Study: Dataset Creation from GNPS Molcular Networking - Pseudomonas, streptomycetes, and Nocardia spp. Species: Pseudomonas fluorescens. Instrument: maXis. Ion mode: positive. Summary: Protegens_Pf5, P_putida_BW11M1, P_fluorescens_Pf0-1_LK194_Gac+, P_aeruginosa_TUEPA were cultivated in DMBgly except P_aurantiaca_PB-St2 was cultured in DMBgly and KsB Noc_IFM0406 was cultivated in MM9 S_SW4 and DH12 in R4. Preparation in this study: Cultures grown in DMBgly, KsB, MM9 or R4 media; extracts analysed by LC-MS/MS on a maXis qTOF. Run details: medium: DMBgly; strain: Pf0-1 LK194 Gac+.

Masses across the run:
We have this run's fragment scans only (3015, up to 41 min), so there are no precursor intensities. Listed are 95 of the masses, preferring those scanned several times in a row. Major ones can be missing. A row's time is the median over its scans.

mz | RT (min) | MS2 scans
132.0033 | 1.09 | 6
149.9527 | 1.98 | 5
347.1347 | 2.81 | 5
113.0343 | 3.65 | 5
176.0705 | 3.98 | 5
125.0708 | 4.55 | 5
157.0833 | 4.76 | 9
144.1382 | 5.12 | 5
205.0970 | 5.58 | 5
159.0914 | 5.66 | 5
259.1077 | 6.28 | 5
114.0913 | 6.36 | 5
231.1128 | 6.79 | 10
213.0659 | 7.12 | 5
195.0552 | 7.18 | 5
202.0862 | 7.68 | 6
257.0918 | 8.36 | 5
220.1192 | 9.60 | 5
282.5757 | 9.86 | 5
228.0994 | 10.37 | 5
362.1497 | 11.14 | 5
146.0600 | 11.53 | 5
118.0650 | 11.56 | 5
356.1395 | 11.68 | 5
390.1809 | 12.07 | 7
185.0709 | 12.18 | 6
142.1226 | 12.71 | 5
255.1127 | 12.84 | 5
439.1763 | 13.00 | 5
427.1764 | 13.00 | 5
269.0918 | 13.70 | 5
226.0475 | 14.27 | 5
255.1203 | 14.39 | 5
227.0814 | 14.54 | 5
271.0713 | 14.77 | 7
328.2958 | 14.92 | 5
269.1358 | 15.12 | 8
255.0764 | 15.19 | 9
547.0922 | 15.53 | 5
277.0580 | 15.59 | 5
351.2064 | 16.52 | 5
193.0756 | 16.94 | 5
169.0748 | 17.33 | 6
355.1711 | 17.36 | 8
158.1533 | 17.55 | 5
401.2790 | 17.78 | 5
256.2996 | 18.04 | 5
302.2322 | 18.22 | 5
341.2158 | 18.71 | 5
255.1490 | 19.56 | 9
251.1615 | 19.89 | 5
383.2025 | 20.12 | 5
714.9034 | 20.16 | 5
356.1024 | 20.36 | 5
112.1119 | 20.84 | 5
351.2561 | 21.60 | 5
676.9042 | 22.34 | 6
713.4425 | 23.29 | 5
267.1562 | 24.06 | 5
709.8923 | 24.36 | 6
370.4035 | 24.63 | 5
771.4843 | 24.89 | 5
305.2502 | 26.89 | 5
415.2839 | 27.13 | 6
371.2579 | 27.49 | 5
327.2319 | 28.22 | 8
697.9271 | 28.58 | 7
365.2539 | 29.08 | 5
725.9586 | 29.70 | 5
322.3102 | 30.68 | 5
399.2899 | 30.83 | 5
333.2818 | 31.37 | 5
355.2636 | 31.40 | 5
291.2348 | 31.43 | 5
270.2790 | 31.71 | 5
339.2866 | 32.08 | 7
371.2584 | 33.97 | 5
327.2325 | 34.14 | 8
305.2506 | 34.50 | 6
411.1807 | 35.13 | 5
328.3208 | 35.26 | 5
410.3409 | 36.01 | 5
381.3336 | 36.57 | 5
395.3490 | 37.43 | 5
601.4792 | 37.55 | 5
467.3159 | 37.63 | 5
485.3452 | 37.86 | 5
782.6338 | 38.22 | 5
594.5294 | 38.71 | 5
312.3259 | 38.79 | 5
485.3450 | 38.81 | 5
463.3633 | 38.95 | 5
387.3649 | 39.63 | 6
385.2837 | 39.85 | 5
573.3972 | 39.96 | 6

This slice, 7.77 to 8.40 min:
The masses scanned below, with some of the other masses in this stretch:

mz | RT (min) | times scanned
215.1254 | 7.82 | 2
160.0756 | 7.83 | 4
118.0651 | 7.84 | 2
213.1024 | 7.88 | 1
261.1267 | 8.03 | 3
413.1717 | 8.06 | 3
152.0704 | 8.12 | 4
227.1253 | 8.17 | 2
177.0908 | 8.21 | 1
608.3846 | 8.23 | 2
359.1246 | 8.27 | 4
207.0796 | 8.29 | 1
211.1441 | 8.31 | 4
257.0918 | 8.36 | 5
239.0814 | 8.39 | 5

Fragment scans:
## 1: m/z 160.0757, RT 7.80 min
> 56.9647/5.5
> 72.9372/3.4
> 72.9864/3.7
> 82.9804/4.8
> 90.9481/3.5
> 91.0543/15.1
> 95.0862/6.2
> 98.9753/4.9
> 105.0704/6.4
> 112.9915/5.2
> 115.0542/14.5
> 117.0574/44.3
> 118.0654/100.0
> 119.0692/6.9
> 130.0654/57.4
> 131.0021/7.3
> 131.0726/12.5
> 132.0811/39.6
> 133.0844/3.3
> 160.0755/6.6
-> [M+H]+ of C10H9NO; probably Indole-3-acetaldehyde, O=CCc1c[nH]c2ccccc12 or a near isomer.
Peak assignments:
  91.0543 C7H7+ loss of C3H3NO
  105.0704 C8H9+ loss of C2HNO
  115.0542 C9H7+ loss of CH3NO
  117.0574 C8H7N+•
  118.0654 C8H8N+ loss of C2H2O
  130.0654 C9H8N+ loss of CH2O
  131.0726 C9H9N+•
  132.0811 C9H10N+ loss of CO
  160.0755 C10H10NO+ (precursor)
Structure candidates for C10H9NO [M+H]+, most likely first:
  Indole-3-acetaldehyde, O=CCc1c[nH]c2ccccc12 (0.33)
  something else (0.67)

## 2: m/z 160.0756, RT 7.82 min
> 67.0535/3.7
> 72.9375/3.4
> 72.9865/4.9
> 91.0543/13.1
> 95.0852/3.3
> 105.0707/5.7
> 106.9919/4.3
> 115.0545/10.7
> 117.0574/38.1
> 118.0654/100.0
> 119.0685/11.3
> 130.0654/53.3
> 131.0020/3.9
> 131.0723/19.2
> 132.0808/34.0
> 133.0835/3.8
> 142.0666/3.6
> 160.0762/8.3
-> [M+H]+ of C10H9NO; probably Indole-3-acetaldehyde, O=CCc1c[nH]c2ccccc12 or a near isomer.
Peak assignments:
  91.0543 C7H7+ loss of C3H3NO
  105.0707 C8H9+ loss of C2HNO
  115.0545 C9H7+ loss of CH3NO
  117.0574 C8H7N+•
  118.0654 C8H8N+ loss of C2H2O
  130.0654 C9H8N+ loss of CH2O
  131.0723 C9H9N+•
  132.0808 C9H10N+ loss of CO
  160.0762 C10H10NO+ (precursor)
Structure candidates for C10H9NO [M+H]+, most likely first:
  Indole-3-acetaldehyde, O=CCc1c[nH]c2ccccc12 (0.33)
  something else (0.67)

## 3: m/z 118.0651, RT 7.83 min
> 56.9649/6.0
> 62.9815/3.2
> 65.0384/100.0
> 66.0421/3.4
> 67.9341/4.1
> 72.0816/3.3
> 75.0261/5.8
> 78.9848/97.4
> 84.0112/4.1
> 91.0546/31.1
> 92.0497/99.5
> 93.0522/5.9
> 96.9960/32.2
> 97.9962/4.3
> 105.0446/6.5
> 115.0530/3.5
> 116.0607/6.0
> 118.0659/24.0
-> The ion is C8H8N+. Possibly formed in the source.
Peak assignments:
  65.0384 C5H5+ loss of C3H3N
  91.0546 C7H7+ loss of HCN
  92.0497 C6H6N+ loss of C2H2

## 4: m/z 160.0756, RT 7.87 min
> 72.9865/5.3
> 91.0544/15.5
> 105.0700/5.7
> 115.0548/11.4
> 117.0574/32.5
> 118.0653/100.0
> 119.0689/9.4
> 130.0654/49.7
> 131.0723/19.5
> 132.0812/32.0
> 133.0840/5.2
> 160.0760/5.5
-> [M+H]+ of C10H9NO; probably Indole-3-acetaldehyde, O=CCc1c[nH]c2ccccc12 or a near isomer. Likely class: Indoles and derivatives.
Peak assignments:
  91.0544 C7H7+ loss of C3H3NO
  105.0700 C8H9+ loss of C2HNO
  115.0548 C9H7+ loss of CH3NO
  117.0574 C8H7N+•
  118.0653 C8H8N+ loss of C2H2O
  130.0654 C9H8N+ loss of CH2O
  131.0723 C9H9N+•
  132.0812 C9H10N+ loss of CO
  160.0760 C10H10NO+ (precursor)
Structure candidates for C10H9NO [M+H]+, most likely first:
  Indole-3-acetaldehyde, O=CCc1c[nH]c2ccccc12 (0.34)
  something else (0.66)

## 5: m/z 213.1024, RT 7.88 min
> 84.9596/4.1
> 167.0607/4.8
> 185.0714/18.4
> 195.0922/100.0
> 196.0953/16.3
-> Ion C13H13N2O+, likely [M+H]+ of C13H12N2O; structure open.
Peak assignments:
  167.0607 C11H7N2+ loss of C2H6O
  185.0714 C11H9N2O+ loss of C2H4
  195.0922 C13H11N2+ loss of H2O
Structure candidates for C13H12N2O [M+H]+, most likely first:
  Cordysinin C, CC(O)c1nccc2c1[nH]c1ccccc12 (0.08)
  2-(9H-beta-Carbolin-1-yl)ethanol, OCCc1nccc2c1[nH]c1ccccc12 (0.06)
  1-(1H-perimidin-2-yl)ethanol, CC(O)C1=Nc2cccc3cccc(c23)N1 (0.04)
  1-(9H-pyrido[3,4-b]indol-3-yl)ethanol, CC(O)c1cc2c(cn1)[nH]c1ccccc12 (0.03)
  something else (0.79)

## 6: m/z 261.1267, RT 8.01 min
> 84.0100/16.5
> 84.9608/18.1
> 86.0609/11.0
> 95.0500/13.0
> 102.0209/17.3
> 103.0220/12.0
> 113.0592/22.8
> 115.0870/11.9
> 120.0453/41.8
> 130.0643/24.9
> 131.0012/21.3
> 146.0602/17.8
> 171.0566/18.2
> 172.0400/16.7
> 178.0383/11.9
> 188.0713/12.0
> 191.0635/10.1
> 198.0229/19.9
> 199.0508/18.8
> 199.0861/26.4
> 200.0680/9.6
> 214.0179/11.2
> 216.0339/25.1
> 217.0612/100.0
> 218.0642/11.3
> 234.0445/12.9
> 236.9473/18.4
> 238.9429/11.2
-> Likely calcium adduct ion: CaC13H21N2O+.

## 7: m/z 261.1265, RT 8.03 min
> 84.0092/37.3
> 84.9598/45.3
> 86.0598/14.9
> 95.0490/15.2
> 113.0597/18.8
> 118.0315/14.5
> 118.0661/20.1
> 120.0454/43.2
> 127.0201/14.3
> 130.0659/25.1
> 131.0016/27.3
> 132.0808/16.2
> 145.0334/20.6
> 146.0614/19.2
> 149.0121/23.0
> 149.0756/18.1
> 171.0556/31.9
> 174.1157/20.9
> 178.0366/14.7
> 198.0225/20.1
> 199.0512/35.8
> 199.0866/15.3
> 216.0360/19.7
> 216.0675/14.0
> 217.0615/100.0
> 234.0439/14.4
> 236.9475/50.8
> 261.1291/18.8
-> Likely calcium adduct ion: CaC13H21N2O+.

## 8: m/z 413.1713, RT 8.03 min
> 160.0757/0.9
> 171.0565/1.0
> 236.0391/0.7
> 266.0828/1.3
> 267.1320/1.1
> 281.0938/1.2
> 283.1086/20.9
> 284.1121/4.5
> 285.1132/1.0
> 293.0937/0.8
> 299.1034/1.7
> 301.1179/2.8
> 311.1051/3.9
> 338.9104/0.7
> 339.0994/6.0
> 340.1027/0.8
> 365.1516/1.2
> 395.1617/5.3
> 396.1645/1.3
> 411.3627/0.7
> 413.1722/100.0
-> Ion C17H30N2NaO6S+, likely [M+Na]+ of C17H30N2O6S; structure open.
Peak assignments:
  160.0757 C10H10NO+
  266.0828 C11H17NNaO3S+ loss of C6H13NO3
  267.1320 C11H20N2NaO4+ loss of C6H10O2S
  281.0938 C11H18N2NaO3S+ loss of C6H12O3
  283.1086 C11H20N2NaO3S+ loss of C6H10O3
  299.1034 C11H20N2NaO4S+ loss of C6H10O2
  339.0994 C13H20N2NaO5S+ loss of C4H10O
  365.1516 C16H26N2NaO4S+ loss of CH4O2
  395.1617 C17H28N2NaO5S+ loss of H2O
  413.1722 C17H30N2NaO6S+ (precursor)

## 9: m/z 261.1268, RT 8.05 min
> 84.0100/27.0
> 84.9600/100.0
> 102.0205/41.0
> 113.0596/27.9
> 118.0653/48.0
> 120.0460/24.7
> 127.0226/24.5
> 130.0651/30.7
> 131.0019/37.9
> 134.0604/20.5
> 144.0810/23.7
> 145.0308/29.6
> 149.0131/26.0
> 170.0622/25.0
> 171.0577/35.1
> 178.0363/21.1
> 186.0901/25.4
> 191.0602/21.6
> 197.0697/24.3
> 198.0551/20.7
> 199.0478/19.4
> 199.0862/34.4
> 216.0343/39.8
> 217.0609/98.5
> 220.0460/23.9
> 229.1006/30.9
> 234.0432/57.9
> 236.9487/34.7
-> Precursor loses CH4O to 229.1006.

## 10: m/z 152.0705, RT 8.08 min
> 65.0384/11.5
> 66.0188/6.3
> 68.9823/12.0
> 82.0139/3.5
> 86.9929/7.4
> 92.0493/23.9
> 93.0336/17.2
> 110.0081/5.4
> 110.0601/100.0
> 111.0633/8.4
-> [M+H]+ of C8H9NO2, probably Acetaminophen, CC(=O)Nc1ccc(O)cc1. A better scan would help confirm this.
Peak assignments:
  65.0384 C5H5+ loss of C3H5NO2
  92.0493 C6H6N+ loss of C2H4O2
  93.0336 C6H5O+ from *c1ccc(O)cc1
  110.0601 C6H8NO+ loss of C2H2O
Structure candidates for C8H9NO2 [M+H]+, most likely first:
  Acetaminophen, CC(=O)Nc1ccc(O)cc1 (0.86)
  something else (0.14)

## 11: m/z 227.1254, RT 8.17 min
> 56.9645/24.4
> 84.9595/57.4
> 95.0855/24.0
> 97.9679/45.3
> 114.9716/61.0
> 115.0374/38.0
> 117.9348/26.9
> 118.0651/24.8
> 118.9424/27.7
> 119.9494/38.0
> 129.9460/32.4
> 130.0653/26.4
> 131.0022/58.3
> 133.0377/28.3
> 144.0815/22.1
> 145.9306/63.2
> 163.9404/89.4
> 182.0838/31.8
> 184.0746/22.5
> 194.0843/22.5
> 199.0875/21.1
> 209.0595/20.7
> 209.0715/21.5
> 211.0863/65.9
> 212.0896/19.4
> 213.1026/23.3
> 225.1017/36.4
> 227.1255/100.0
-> By mass alone: 130.0653 C9H8N+, 118.0651 C8H8N+.

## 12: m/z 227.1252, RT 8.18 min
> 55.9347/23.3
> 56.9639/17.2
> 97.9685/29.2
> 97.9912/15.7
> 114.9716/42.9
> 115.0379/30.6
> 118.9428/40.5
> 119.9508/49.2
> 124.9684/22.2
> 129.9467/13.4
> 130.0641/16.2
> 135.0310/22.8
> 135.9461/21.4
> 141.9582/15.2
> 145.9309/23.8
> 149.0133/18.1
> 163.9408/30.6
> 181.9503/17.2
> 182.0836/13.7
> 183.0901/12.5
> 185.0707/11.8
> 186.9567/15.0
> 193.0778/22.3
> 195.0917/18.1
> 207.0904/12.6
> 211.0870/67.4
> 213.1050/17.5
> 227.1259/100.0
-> Unassigned.

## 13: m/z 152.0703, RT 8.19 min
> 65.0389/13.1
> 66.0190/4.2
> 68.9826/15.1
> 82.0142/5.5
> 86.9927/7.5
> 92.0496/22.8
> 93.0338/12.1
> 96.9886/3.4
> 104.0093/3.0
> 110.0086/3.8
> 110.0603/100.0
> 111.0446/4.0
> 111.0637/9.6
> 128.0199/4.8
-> [M+H]+ of C8H9NO2, probably Acetaminophen, CC(=O)Nc1ccc(O)cc1. A better scan would help confirm this.
Peak assignments:
  65.0389 C5H5+ loss of C3H5NO2
  92.0496 C6H6N+ loss of C2H4O2
  93.0338 C6H5O+ from *c1ccc(O)cc1
  110.0603 C6H8NO+ loss of C2H2O
  111.0446 C6H7O2+ loss of C2H3N
Structure candidates for C8H9NO2 [M+H]+, most likely first:
  Acetaminophen, CC(=O)Nc1ccc(O)cc1 (0.86)
  something else (0.14)

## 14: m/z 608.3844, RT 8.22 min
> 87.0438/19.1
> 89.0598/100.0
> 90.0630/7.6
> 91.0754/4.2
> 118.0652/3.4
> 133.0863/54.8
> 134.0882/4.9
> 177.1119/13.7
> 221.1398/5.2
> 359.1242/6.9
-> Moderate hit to HO-PEG13-OH, OCCOCCOCCOCCOCCOCCOCCOCCOCCOCCOCCOCCOCCO; C26H54O14 as [M+NH4]+. The formula is firmer than the structure.
Peak assignments:
  87.0438 C4H7O2+
  89.0598 C4H9O2+
  133.0863 C6H13O3+
  177.1119 C8H17O4+
  221.1398 C10H21O5+

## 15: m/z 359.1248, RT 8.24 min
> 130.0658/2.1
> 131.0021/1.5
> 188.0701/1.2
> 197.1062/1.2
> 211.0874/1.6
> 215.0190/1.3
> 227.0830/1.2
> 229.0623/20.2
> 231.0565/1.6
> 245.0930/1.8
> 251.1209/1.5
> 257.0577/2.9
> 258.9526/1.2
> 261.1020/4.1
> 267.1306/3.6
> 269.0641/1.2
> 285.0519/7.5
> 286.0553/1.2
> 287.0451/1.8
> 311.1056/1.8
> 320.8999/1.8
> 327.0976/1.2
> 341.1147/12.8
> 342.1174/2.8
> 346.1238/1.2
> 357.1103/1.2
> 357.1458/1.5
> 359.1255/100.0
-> Precursor loses H2O to 341.1147. By mass alone: 130.0658 C9H8N+.

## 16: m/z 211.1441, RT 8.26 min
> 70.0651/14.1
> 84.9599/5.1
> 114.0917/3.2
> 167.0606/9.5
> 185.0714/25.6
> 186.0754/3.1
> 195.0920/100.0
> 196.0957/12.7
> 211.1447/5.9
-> The ion is C11H19N2O2+. A better scan would help confirm this. Much of the strong signal is not assigned to this ion.

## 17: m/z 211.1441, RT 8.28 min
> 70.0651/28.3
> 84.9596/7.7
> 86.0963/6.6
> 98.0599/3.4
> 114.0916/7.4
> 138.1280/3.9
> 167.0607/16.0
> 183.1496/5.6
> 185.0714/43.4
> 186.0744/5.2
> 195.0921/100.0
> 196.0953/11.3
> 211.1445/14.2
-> The ion is C11H19N2O2+. Much of the strong signal is not assigned to this ion.

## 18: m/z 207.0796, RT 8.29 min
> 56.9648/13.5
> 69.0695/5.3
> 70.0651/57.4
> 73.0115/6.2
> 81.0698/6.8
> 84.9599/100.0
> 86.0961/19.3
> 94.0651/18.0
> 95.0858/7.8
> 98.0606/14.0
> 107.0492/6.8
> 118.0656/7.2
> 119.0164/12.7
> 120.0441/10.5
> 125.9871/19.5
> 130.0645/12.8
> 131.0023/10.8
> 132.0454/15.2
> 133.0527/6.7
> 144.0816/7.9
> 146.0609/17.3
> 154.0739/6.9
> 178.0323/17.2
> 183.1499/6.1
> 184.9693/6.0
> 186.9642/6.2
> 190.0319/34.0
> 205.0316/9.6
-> By mass alone: 130.0645 C9H8N+, 107.0492 C7H7O+, 98.0606 C5H8NO+, 95.0858 C7H11+, 86.0961 C5H12N+, 81.0698 C6H9+, 70.0651 C4H8N+, 69.0695 C5H9+.

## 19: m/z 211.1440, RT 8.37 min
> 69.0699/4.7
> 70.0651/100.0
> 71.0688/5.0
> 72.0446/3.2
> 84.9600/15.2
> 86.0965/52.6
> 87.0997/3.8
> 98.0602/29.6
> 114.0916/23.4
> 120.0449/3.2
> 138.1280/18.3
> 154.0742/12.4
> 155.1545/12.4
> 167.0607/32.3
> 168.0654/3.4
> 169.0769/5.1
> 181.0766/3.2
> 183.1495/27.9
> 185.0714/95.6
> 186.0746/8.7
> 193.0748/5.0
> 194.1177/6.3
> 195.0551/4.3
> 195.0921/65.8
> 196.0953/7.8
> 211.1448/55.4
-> [M+H]+ of C11H18N2O2; a weak lead is Cyclo(proline-leucine), CC(C)CC1NC(=O)C2CCCN2C1=O or something close to it.
Peak assignments:
  69.0699 C5H9+ loss of C6H10N2O2
  70.0651 C4H8N+ loss of C7H11NO2
  86.0965 C5H12N+ loss of C6H7NO2
  98.0602 C5H8NO+ loss of C6H11NO
  114.0916 C6H12NO+ loss of C5H7NO
  138.1280 C9H16N+ loss of C2H3NO2
  154.0742 C7H10N2O2+•
  155.1545 C9H19N2+ loss of C2O2
  183.1495 C10H19N2O+ loss of CO
  194.1177 C11H16NO2+ loss of NH3
  211.1448 C11H19N2O2+ (precursor)
Structure candidates for C11H18N2O2 [M+H]+, most likely first:
  Cyclo(proline-leucine), CC(C)CC1NC(=O)C2CCCN2C1=O (0.19)
  something else (0.81)

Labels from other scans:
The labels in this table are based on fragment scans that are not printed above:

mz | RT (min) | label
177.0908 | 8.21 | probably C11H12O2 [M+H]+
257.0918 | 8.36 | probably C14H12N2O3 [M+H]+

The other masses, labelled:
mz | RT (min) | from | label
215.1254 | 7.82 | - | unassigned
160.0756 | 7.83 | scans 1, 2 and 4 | likely Indole-3-acetaldehyde or an isomer, C10H9NO [M+H]+
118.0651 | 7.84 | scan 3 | probably C8H8N+
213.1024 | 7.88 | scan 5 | probably C13H12N2O [M+H]+
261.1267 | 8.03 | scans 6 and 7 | probably a calcium adduct ion
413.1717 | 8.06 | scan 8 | probably C17H30N2O6S [M+Na]+
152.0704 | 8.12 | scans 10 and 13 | likely Acetaminophen, C8H9NO2 [M+H]+
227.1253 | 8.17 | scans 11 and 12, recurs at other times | unassigned (perhaps background, or a peak's tail)
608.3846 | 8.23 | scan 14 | tentatively HO-PEG13-OH or an isomer, C26H54O14 [M+NH4]+, usually a lab contaminant
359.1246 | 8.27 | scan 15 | unassigned
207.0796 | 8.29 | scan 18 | unassigned
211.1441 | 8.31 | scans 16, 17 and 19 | tentatively Cyclo(proline-leucine) or an isomer, C11H18N2O2 [M+H]+
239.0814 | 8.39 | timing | probably [M+H-H2O]+ of the molecule that gives 257.0918 (C14H12N2O3)

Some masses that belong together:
- At 8.36 min, 2 masses probably come from one molecule, C14H12N2O3: 257.0918 [M+H]+ and 239.0814 [M+H-H2O]+.